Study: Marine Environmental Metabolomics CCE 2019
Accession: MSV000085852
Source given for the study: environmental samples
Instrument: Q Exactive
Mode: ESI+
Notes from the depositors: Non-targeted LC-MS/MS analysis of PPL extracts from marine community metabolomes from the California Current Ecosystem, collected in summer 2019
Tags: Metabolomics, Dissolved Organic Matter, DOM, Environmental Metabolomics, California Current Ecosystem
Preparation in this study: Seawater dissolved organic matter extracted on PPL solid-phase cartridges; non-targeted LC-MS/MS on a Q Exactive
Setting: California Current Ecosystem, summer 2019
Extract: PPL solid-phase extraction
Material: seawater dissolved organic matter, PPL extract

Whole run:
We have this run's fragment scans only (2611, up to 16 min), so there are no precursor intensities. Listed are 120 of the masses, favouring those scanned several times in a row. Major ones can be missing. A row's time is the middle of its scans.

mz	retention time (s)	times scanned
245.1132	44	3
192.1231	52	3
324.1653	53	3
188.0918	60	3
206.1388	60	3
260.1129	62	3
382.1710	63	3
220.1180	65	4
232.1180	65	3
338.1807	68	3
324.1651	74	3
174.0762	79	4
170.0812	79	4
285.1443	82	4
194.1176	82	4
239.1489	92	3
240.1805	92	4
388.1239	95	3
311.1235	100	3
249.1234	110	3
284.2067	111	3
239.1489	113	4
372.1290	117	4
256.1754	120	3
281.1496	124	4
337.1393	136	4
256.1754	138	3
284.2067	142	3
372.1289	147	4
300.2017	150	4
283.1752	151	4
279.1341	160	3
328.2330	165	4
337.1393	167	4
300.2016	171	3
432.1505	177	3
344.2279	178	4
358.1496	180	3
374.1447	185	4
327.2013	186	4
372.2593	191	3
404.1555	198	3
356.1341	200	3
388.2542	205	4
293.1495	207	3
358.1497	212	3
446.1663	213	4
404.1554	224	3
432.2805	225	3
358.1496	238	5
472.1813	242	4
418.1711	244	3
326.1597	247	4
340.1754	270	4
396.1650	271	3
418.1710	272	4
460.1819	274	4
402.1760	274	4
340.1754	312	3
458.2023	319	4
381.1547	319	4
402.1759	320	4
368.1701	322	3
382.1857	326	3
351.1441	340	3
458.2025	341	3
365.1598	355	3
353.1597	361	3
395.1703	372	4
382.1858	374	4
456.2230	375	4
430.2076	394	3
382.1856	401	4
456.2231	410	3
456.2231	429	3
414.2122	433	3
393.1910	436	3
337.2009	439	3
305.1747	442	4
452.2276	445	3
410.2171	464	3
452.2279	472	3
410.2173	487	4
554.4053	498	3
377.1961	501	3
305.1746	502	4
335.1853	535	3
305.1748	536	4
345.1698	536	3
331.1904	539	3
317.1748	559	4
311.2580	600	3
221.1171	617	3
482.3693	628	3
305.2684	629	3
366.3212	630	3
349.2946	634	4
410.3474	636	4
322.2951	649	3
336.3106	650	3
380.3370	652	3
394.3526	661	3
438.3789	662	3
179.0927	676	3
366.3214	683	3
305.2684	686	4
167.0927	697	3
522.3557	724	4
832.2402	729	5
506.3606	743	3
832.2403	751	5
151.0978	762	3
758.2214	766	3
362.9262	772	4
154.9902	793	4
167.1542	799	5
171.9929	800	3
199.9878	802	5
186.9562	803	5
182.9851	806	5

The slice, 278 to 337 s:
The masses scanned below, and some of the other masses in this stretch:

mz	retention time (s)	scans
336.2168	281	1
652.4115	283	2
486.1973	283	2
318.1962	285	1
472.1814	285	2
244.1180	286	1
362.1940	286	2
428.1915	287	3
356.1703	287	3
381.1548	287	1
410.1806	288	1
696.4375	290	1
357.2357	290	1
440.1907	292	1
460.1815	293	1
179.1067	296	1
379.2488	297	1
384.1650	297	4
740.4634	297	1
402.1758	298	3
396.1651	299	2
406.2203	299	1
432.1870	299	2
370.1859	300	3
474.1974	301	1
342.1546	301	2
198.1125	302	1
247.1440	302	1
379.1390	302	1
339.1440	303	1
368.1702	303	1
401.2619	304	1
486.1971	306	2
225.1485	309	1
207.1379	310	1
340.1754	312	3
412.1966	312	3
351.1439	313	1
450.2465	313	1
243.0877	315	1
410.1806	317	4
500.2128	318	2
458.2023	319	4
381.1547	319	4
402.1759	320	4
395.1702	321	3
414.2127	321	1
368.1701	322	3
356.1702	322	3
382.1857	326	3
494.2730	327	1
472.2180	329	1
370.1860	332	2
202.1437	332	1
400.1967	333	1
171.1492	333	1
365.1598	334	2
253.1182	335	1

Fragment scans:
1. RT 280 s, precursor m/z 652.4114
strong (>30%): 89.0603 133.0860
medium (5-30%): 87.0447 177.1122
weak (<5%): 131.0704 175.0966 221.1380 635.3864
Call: Level 3: C28H58O15 | [M+NH4]+ | HO-PEG14-OH or isomer | OCCOCCOCCOCCOCCOCCOCCOCCOCCOCCOCCOCCOCCOCCO.
Annotated peaks:
m/z 87.0447 C4H7O2+
m/z 89.0603 C4H9O2+
m/z 131.0704 C6H11O3+
m/z 133.0860 C6H13O3+
m/z 175.0966 C8H15O4+
m/z 177.1122 C8H17O4+
m/z 635.3864 C28H59O15+

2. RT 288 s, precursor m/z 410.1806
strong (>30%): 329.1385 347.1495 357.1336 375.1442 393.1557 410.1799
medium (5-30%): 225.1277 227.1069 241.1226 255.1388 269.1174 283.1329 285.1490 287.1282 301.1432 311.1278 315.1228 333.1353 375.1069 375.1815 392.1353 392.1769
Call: Ion C20H28NO8+, likely [M+NH4]+ of C20H24O8; structure open. Estimated probability 0.95.
Annotated peaks:
m/z 225.1277 C16H17O+
m/z 227.1069 C15H15O2+
m/z 241.1226 C16H17O2+
m/z 255.1388 C17H19O2+
m/z 269.1174 C17H17O3+
m/z 283.1329 C18H19O3+
m/z 285.1490 C18H21O3+
m/z 287.1282 C17H19O4+
m/z 329.1385 C19H21O5+
m/z 333.1353 C18H21O6+
m/z 347.1495 C19H23O6+
m/z 357.1336 C20H21O6+
m/z 375.1442 C20H23O7+
m/z 393.1557 C20H25O8+
m/z 410.1799 precursor

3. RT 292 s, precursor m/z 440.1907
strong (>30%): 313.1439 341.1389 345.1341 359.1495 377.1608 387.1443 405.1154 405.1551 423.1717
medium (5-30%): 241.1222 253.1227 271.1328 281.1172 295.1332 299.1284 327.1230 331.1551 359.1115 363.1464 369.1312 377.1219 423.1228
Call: Ion C21H30NO9+, likely [M+NH4]+ of C21H26O9; structure open. Estimated probability 0.95.
Annotated peaks:
m/z 241.1222 C16H17O2+
m/z 271.1328 C17H19O3+
m/z 281.1172 C18H17O3+
m/z 295.1332 C19H19O3+
m/z 299.1284 C18H19O4+
m/z 313.1439 C19H21O4+
m/z 327.1230 C19H19O5+
m/z 331.1551 C19H23O5+
m/z 341.1389 C20H21O5+
m/z 345.1341 C19H21O6+
m/z 359.1495 C20H23O6+
m/z 377.1608 C20H25O7+
m/z 387.1443 C21H23O7+
m/z 405.1551 C21H25O8+

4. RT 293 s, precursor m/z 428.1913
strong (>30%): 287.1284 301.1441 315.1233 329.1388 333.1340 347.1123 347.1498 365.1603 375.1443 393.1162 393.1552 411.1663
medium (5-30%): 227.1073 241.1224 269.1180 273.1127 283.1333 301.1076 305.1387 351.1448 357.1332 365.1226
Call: Ion C20H30NO9+, likely [M+NH4]+ of C20H26O9; structure open. Estimated probability 0.97.
Annotated peaks:
m/z 227.1073 C15H15O2+
m/z 269.1180 C17H17O3+
m/z 283.1333 C18H19O3+
m/z 287.1284 C17H19O4+
m/z 301.1076 C17H17O5+
m/z 301.1441 C18H21O4+
m/z 305.1387 C17H21O5+
m/z 315.1233 C18H19O5+
m/z 329.1388 C19H21O5+
m/z 333.1340 C18H21O6+
m/z 347.1498 C19H23O6+
m/z 351.1448 C18H23O7+
m/z 365.1603 C19H25O7+
m/z 375.1443 C20H23O7+
m/z 393.1552 C20H25O8+
m/z 411.1663 C20H27O9+

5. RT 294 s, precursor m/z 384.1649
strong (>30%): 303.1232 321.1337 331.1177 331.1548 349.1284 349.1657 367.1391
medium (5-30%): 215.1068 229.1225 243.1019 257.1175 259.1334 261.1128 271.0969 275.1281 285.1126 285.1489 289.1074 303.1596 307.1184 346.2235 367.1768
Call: Ion C18H26NO8+, likely [M+NH4]+ of C18H22O8; structure open. Estimated probability 0.98.
Annotated peaks:
m/z 215.1068 C14H15O2+
m/z 229.1225 C15H17O2+
m/z 243.1019 C15H15O3+
m/z 257.1175 C16H17O3+
m/z 259.1334 C16H19O3+
m/z 261.1128 C15H17O4+
m/z 271.0969 C16H15O4+
m/z 275.1281 C16H19O4+
m/z 285.1126 C17H17O4+
m/z 289.1074 C16H17O5+
m/z 303.1232 C17H19O5+
m/z 307.1184 C16H19O6+
m/z 321.1337 C17H21O6+
m/z 349.1284 C18H21O7+
m/z 367.1391 C18H23O8+

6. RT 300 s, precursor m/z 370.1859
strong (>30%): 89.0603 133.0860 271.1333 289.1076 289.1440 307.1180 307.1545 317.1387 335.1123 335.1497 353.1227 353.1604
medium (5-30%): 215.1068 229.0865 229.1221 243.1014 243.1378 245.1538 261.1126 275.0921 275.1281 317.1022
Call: Ion C18H28NO7+, likely [M+NH4]+ of C18H24O7; structure open. Estimated probability 0.98.
Annotated peaks:
m/z 89.0603 C4H9O2+
m/z 133.0860 C6H13O3+
m/z 229.1221 C15H17O2+
m/z 243.1014 C15H15O3+
m/z 243.1378 C16H19O2+
m/z 245.1538 C16H21O2+
m/z 261.1126 C15H17O4+
m/z 271.1333 C17H19O3+
m/z 275.0921 C15H15O5+
m/z 275.1281 C16H19O4+
m/z 289.1076 C16H17O5+
m/z 289.1440 C17H21O4+
m/z 307.1180 C16H19O6+
m/z 307.1545 C17H23O5+
m/z 317.1387 C18H21O5+
m/z 335.1497 C18H23O6+
m/z 353.1604 C18H25O7+

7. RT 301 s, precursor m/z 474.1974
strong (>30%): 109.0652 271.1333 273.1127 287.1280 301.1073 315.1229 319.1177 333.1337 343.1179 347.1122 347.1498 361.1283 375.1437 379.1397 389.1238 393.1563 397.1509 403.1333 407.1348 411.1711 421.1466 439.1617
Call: The ion is C21H32NO11+. Estimated probability 0.95.
Annotated peaks:
m/z 109.0652 C7H9O+
m/z 315.1229 C18H19O5+
m/z 333.1337 C18H21O6+
m/z 343.1179 C19H19O6+
m/z 347.1498 C19H23O6+
m/z 379.1397 C19H23O8+
m/z 389.1238 C20H21O8+
m/z 393.1563 C20H25O8+
m/z 397.1509 C19H25O9+
m/z 407.1348 C20H23O9+
m/z 439.1617 C21H27O10+

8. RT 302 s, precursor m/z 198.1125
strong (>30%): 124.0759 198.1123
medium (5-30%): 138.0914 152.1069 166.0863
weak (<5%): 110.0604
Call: Ion C10H16NO3+, likely [M+H]+ of C10H15NO3; structure open. Estimated probability 0.73.
Annotated peaks:
m/z 124.0759 C7H10NO+
m/z 138.0914 C8H12NO+
m/z 152.1069 C9H14NO+
m/z 166.0863 C9H12NO2+
m/z 198.1123 precursor

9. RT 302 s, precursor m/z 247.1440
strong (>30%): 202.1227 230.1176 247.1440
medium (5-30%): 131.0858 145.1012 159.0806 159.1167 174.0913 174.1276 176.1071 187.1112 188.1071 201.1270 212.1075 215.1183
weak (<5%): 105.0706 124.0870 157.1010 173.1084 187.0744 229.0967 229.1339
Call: The ion is C14H19N2O2+. Estimated probability 1.00.
Annotated peaks:
m/z 131.0858 C10H11+
m/z 145.1012 C11H13+
m/z 157.1010 C12H13+
m/z 159.0806 C11H11O+
m/z 159.1167 C12H15+
m/z 173.1084 C11H13N2+
m/z 174.0913 C11H12NO+
m/z 174.1276 C12H16N+
m/z 176.1071 C11H14NO+
m/z 188.1071 C12H14NO+
m/z 202.1227 C13H16NO+
m/z 212.1075 C14H14NO+
m/z 215.1183 C13H15N2O+
m/z 229.1339 C14H17N2O+
m/z 230.1176 C14H16NO2+
m/z 247.1440 precursor

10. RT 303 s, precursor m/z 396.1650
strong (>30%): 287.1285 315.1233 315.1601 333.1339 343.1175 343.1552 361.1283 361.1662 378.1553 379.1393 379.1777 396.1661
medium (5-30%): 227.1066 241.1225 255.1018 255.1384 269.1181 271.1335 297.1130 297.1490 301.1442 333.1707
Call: The ion is C19H26NO8+. Estimated probability 0.99.
Annotated peaks:
m/z 227.1066 C15H15O2+
m/z 241.1225 C16H17O2+
m/z 255.1018 C16H15O3+
m/z 255.1384 C17H19O2+
m/z 269.1181 C17H17O3+
m/z 271.1335 C17H19O3+
m/z 287.1285 C17H19O4+
m/z 297.1130 C18H17O4+
m/z 301.1442 C18H21O4+
m/z 315.1233 C18H19O5+
m/z 333.1339 C18H21O6+
m/z 378.1553 C19H24NO7+
m/z 379.1393 C19H23O8+
m/z 396.1661 precursor

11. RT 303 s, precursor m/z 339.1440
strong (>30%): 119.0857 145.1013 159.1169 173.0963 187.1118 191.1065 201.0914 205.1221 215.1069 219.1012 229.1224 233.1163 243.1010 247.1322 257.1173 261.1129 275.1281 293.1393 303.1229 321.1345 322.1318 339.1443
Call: Ion C17H23O7+, likely [M+H]+ of C17H22O7; structure open. Estimated probability 0.94.
Annotated peaks:
m/z 119.0857 C9H11+
m/z 145.1013 C11H13+
m/z 159.1169 C12H15+
m/z 173.0963 C12H13O+
m/z 187.1118 C13H15O+
m/z 191.1065 C12H15O2+
m/z 201.0914 C13H13O2+
m/z 205.1221 C13H17O2+
m/z 215.1069 C14H15O2+
m/z 229.1224 C15H17O2+
m/z 257.1173 C16H17O3+
m/z 261.1129 C15H17O4+
m/z 275.1281 C16H19O4+
m/z 293.1393 C16H21O5+
m/z 303.1229 C17H19O5+
m/z 321.1345 C17H21O6+
m/z 339.1443 precursor

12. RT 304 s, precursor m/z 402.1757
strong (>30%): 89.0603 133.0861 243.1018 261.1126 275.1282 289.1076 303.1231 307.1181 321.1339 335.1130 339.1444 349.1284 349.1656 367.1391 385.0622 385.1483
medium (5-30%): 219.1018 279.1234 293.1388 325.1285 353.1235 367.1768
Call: The ion is C18H28NO9+. Estimated probability 1.00.
Annotated peaks:
m/z 89.0603 C4H9O2+
m/z 133.0861 C6H13O3+
m/z 219.1018 C13H15O3+
m/z 243.1018 C15H15O3+
m/z 261.1126 C15H17O4+
m/z 275.1282 C16H19O4+
m/z 279.1234 C15H19O5+
m/z 289.1076 C16H17O5+
m/z 293.1388 C16H21O5+
m/z 303.1231 C17H19O5+
m/z 307.1181 C16H19O6+
m/z 321.1339 C17H21O6+
m/z 325.1285 C16H21O7+
m/z 335.1130 C17H19O7+
m/z 339.1444 C17H23O7+
m/z 349.1284 C18H21O7+
m/z 353.1235 C17H21O8+
m/z 367.1391 C18H23O8+

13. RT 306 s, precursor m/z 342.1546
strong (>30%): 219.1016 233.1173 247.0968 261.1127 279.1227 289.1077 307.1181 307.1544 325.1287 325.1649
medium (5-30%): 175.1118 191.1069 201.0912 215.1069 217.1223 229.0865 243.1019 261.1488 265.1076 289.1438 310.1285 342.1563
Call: Ion C16H24NO7+, likely [M+NH4]+ of C16H20O7; structure open. Estimated probability 0.96.
Annotated peaks:
m/z 175.1118 C12H15O+
m/z 191.1069 C12H15O2+
m/z 201.0912 C13H13O2+
m/z 215.1069 C14H15O2+
m/z 217.1223 C14H17O2+
m/z 219.1016 C13H15O3+
m/z 229.0865 C14H13O3+
m/z 233.1173 C14H17O3+
m/z 243.1019 C15H15O3+
m/z 247.0968 C14H15O4+
m/z 261.1127 C15H17O4+
m/z 265.1076 C14H17O5+
m/z 279.1227 C15H19O5+
m/z 289.1077 C16H17O5+
m/z 307.1181 C16H19O6+
m/z 325.1287 C16H21O7+
m/z 342.1563 precursor

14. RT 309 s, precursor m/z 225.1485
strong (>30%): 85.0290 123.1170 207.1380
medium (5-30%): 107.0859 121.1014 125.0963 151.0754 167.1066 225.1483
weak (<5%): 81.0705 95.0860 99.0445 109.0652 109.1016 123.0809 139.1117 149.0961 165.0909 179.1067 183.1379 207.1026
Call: Ion C13H21O3+, likely [M+H]+ of C13H20O3; structure open. Estimated probability 0.96.
Annotated peaks:
m/z 81.0705 C6H9+
m/z 85.0290 C4H5O2+
m/z 107.0859 C8H11+
m/z 121.1014 C9H13+
m/z 123.1170 C9H15+
m/z 125.0963 C8H13O+
m/z 139.1117 C9H15O+
m/z 149.0961 C10H13O+
m/z 151.0754 C9H11O2+
m/z 167.1066 C10H15O2+
m/z 207.1380 C13H19O2+
m/z 225.1483 precursor

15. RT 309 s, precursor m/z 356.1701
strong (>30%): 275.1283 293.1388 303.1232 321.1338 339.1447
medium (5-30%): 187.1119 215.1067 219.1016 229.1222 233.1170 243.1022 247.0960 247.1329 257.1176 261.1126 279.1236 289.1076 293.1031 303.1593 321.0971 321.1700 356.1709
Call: Ion C17H26NO7+, likely [M+NH4]+ of C17H22O7; structure open. Estimated probability 0.98.
Annotated peaks:
m/z 187.1119 C13H15O+
m/z 215.1067 C14H15O2+
m/z 219.1016 C13H15O3+
m/z 229.1222 C15H17O2+
m/z 243.1022 C15H15O3+
m/z 247.1329 C15H19O3+
m/z 257.1176 C16H17O3+
m/z 261.1126 C15H17O4+
m/z 275.1283 C16H19O4+
m/z 279.1236 C15H19O5+
m/z 289.1076 C16H17O5+
m/z 293.1031 C15H17O6+
m/z 293.1388 C16H21O5+
m/z 303.1232 C17H19O5+
m/z 321.1338 C17H21O6+
m/z 339.1447 C17H23O7+
m/z 356.1709 precursor

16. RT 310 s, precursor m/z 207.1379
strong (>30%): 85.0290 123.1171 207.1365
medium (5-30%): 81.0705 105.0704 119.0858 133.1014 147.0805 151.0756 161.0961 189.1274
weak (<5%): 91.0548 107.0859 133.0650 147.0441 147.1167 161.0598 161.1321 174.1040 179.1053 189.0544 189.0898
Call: Appears at about the same time as scan 14, and together they fit one molecule, C13H20O3, as [M+H]+ there and [M+H-H2O]+ here. That would make the ion C13H19O2+.
Annotated peaks:
m/z 81.0705 C6H9+
m/z 85.0290 C4H5O2+
m/z 105.0704 C8H9+
m/z 119.0858 C9H11+
m/z 123.1171 C9H15+
m/z 133.1014 C10H13+
m/z 147.0805 C10H11O+
m/z 151.0756 C9H11O2+
m/z 161.0961 C11H13O+
m/z 189.1274 C13H17O+
m/z 207.1365 precursor

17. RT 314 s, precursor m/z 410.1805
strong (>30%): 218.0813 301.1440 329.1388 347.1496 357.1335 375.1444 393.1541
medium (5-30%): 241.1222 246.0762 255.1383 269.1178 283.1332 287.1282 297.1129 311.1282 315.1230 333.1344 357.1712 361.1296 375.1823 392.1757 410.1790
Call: The ion is C20H28NO8+. Estimated probability 1.00.
Annotated peaks:
m/z 218.0813 C12H12NO3+
m/z 241.1222 C16H17O2+
m/z 246.0762 C13H12NO4+
m/z 255.1383 C17H19O2+
m/z 269.1178 C17H17O3+
m/z 283.1332 C18H19O3+
m/z 287.1282 C17H19O4+
m/z 297.1129 C18H17O4+
m/z 301.1440 C18H21O4+
m/z 311.1282 C19H19O4+
m/z 315.1230 C18H19O5+
m/z 329.1388 C19H21O5+
m/z 333.1344 C18H21O6+
m/z 347.1496 C19H23O6+
m/z 357.1335 C20H21O6+
m/z 361.1296 C19H21O7+
m/z 375.1444 C20H23O7+
m/z 410.1790 precursor

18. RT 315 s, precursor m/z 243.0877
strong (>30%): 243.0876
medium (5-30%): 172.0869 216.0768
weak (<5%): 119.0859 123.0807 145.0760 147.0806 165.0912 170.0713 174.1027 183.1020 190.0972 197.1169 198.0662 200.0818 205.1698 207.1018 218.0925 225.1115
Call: lumichrome, Cc1cc2nc3[nH]c(=O)[nH]c(=O)c3nc2cc1C; C12H10N4O2, [M+H]+. No standard was run. Estimated probability 0.94. Likely class: Pteridines and derivatives.
Structure candidates for C12H10N4O2 [M+H]+, most likely first:
94% lumichrome, Cc1cc2nc3[nH]c(=O)[nH]c(=O)c3nc2cc1C
6% other
Annotated peaks:
m/z 147.0806 C10H11O+
m/z 172.0869 C10H10N3+
m/z 198.0662 C11H8N3O+
m/z 200.0818 C11H10N3O+
m/z 216.0768 C11H10N3O2+
m/z 243.0876 precursor

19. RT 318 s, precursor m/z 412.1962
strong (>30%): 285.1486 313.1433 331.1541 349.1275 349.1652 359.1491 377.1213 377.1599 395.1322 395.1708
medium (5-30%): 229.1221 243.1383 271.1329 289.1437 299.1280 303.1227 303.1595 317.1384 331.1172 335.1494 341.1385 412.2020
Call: Ion C20H30NO8+, likely [M+NH4]+ of C20H26O8; structure open. Estimated probability 0.97.
Annotated peaks:
m/z 243.1383 C16H19O2+
m/z 271.1329 C17H19O3+
m/z 285.1486 C18H21O3+
m/z 289.1437 C17H21O4+
m/z 299.1280 C18H19O4+
m/z 303.1595 C18H23O4+
m/z 335.1494 C18H23O6+
m/z 349.1652 C19H25O6+
m/z 359.1491 C20H23O6+
m/z 377.1599 C20H25O7+
m/z 395.1708 C20H27O8+
m/z 412.2020 precursor

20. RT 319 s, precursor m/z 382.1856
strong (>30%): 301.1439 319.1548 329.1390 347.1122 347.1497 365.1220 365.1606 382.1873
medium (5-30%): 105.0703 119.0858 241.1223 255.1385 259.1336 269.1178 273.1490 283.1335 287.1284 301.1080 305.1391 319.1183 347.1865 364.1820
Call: Ion C19H28NO7+, likely [M+NH4]+ of C19H24O7; structure open. Estimated probability 0.96.
Annotated peaks:
m/z 105.0703 C8H9+
m/z 119.0858 C9H11+
m/z 241.1223 C16H17O2+
m/z 255.1385 C17H19O2+
m/z 259.1336 C16H19O3+
m/z 269.1178 C17H17O3+
m/z 273.1490 C17H21O3+
m/z 283.1335 C18H19O3+
m/z 287.1284 C17H19O4+
m/z 301.1080 C17H17O5+
m/z 301.1439 C18H21O4+
m/z 305.1391 C17H21O5+
m/z 319.1183 C17H19O6+
m/z 319.1548 C18H23O5+
m/z 329.1390 C19H21O5+
m/z 347.1497 C19H23O6+
m/z 365.1606 C19H25O7+
m/z 382.1873 precursor

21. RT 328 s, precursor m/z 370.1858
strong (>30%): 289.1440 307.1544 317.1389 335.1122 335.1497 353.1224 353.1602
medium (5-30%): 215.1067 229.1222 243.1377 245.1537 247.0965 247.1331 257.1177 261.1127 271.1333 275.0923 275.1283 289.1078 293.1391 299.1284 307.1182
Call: Ion C18H28NO7+, likely [M+NH4]+ of C18H24O7; structure open. Estimated probability 1.00.
Annotated peaks:
m/z 229.1222 C15H17O2+
m/z 245.1537 C16H21O2+
m/z 247.1331 C15H19O3+
m/z 257.1177 C16H17O3+
m/z 261.1127 C15H17O4+
m/z 271.1333 C17H19O3+
m/z 275.0923 C15H15O5+
m/z 275.1283 C16H19O4+
m/z 289.1078 C16H17O5+
m/z 289.1440 C17H21O4+
m/z 293.1391 C16H21O5+
m/z 299.1284 C18H19O4+
m/z 307.1182 C16H19O6+
m/z 307.1544 C17H23O5+
m/z 317.1389 C18H21O5+
m/z 335.1497 C18H23O6+
m/z 353.1602 C18H25O7+

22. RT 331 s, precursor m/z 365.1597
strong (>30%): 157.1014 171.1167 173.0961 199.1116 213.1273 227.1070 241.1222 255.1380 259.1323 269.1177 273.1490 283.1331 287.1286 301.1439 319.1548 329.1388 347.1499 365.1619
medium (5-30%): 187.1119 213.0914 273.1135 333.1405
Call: The ion is C19H25O7+. Estimated probability 1.00.
Annotated peaks:
m/z 157.1014 C12H13+
m/z 171.1167 C13H15+
m/z 173.0961 C12H13O+
m/z 187.1119 C13H15O+
m/z 199.1116 C14H15O+
m/z 213.0914 C14H13O2+
m/z 213.1273 C15H17O+
m/z 227.1070 C15H15O2+
m/z 241.1222 C16H17O2+
m/z 255.1380 C17H19O2+
m/z 269.1177 C17H17O3+
m/z 273.1135 C16H17O4+
m/z 273.1490 C17H21O3+
m/z 283.1331 C18H19O3+
m/z 287.1286 C17H19O4+
m/z 301.1439 C18H21O4+
m/z 319.1548 C18H23O5+
m/z 329.1388 C19H21O5+
m/z 347.1499 C19H23O6+
m/z 365.1619 precursor

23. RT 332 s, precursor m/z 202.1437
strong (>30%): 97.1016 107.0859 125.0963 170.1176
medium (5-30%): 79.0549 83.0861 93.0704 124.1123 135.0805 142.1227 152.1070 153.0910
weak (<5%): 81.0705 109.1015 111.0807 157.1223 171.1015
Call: Ion C10H20NO3+, likely [M+H]+ of C10H19NO3; structure open. Estimated probability 0.99.
Structure candidates for C10H19NO3 [M+H]+, most likely first:
42% methyl 9-amino-9-oxononanoate, COC(=O)CCCCCCCC(N)=O
3% 10-amino-10-oxodecanoic acid, NC(=O)CCCCCCCCC(=O)O
3% 8-amino-3,6-dimethyl-8-oxooctanoic acid, CC(CCC(C)CC(=O)O)CC(N)=O
52% other
Annotated peaks:
m/z 79.0549 C6H7+
m/z 83.0861 C6H11+
m/z 93.0704 C7H9+
m/z 97.1016 C7H13+
m/z 107.0859 C8H11+
m/z 124.1123 C8H14N+
m/z 125.0963 C8H13O+
m/z 135.0805 C9H11O+
m/z 142.1227 C8H16NO+
m/z 152.1070 C9H14NO+
m/z 153.0910 C9H13O2+
m/z 170.1176 C9H16NO2+
m/z 171.1015 C9H15O3+

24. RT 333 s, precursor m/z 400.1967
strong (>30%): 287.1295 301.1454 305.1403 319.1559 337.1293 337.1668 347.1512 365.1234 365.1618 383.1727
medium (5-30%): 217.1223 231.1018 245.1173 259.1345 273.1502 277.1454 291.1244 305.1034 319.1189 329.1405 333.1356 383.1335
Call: Ion C19H30NO8+, likely [M+NH4]+ of C19H26O8; structure open. Estimated probability 0.94.
Annotated peaks:
m/z 217.1223 C14H17O2+
m/z 259.1345 C16H19O3+
m/z 273.1502 C17H21O3+
m/z 287.1295 C17H19O4+
m/z 291.1244 C16H19O5+
m/z 301.1454 C18H21O4+
m/z 305.1034 C16H17O6+
m/z 305.1403 C17H21O5+
m/z 319.1189 C17H19O6+
m/z 319.1559 C18H23O5+
m/z 337.1293 C17H21O7+
m/z 347.1512 C19H23O6+
m/z 365.1618 C19H25O7+

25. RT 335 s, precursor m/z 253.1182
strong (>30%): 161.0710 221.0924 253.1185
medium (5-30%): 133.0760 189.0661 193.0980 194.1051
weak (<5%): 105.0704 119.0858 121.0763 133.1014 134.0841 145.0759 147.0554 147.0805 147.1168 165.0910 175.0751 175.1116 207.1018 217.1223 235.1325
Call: Ion C12H17N2O4+, likely [M+H]+ of C12H16N2O4; structure open. Estimated probability 0.99.
Structure candidates for C12H16N2O4 [M+H]+, most likely first:
11% methyl 3-[5-(3-methoxy-3-oxopropyl)pyrazin-2-yl]propanoate, COC(=O)CCc1cnc(CCC(=O)OC)cn1
89% other
Annotated peaks:
m/z 133.0760 C8H9N2+
m/z 147.0554 C8H7N2O+
m/z 161.0710 C9H9N2O+
m/z 189.0661 C10H9N2O2+
m/z 193.0980 C10H13N2O2+
m/z 194.1051 C10H14N2O2+•
m/z 221.0924 C11H13N2O3+
m/z 253.1185 precursor

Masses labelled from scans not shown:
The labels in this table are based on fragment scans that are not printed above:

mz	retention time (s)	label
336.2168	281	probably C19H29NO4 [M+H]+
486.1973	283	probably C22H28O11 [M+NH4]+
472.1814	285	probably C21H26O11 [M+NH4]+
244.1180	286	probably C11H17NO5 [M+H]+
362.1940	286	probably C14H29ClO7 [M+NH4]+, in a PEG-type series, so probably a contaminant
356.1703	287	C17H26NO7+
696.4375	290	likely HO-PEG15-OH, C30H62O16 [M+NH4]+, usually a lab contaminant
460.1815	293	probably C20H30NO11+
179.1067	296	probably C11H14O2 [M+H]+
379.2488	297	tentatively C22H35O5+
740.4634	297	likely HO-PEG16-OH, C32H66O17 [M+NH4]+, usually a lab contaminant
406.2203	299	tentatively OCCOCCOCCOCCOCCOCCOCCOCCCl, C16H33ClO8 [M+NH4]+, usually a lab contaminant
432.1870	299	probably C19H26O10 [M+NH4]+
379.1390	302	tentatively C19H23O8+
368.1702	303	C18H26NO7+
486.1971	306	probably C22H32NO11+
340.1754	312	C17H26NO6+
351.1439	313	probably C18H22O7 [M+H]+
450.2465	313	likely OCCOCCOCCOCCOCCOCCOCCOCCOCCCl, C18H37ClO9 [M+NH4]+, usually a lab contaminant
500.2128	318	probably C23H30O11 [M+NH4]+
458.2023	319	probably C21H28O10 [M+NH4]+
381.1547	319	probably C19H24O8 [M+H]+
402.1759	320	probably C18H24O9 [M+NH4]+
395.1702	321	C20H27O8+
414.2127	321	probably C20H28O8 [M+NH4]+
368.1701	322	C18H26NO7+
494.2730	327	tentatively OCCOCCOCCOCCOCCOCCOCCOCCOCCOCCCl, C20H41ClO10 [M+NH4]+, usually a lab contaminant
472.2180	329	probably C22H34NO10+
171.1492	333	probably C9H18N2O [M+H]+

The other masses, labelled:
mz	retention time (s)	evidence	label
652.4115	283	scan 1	tentatively HO-PEG14-OH or an isomer, C28H58O15 [M+NH4]+, usually a lab contaminant
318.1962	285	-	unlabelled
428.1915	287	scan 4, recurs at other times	probably C20H26O9 [M+NH4]+ (perhaps background, or a peak's tail)
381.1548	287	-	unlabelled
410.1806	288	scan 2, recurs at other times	probably C20H24O8 [M+NH4]+ (perhaps background, or a peak's tail)
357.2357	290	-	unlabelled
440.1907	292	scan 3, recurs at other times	probably C21H26O9 [M+NH4]+ (perhaps background, or a peak's tail)
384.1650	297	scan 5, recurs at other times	probably C18H22O8 [M+NH4]+ (perhaps background, or a peak's tail)
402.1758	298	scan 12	C18H28NO9+
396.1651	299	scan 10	C19H26NO8+
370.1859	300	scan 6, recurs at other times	probably C18H24O7 [M+NH4]+ (perhaps background, or a peak's tail)
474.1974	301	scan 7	C21H32NO11+
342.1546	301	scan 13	probably C16H20O7 [M+NH4]+
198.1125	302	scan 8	probably C10H15NO3 [M+H]+
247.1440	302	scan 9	C14H19N2O2+
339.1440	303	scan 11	probably C17H22O7 [M+H]+
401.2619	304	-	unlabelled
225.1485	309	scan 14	probably C13H20O3 [M+H]+
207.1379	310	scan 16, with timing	probably [M+H-H2O]+ of the molecule that gives 225.1485 (C13H20O3)
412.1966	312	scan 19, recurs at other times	probably C20H26O8 [M+NH4]+ (perhaps background, or a peak's tail)
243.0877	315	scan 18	lumichrome, C12H10N4O2 [M+H]+
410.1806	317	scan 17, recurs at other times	C20H28NO8+ (perhaps background, or a peak's tail)
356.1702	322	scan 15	probably C17H22O7 [M+NH4]+
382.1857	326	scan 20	probably C19H24O7 [M+NH4]+
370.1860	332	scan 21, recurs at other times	probably C18H24O7 [M+NH4]+ (perhaps background, or a peak's tail)
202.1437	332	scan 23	probably C10H19NO3 [M+H]+
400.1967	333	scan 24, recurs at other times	probably C19H26O8 [M+NH4]+ (perhaps background, or a peak's tail)
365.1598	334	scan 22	C19H25O7+
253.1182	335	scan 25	probably C12H16N2O4 [M+H]+

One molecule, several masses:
- At 309 s, 2 masses probably come from one molecule, C13H20O3: 225.1485 [M+H]+ and 207.1379 [M+H-H2O]+.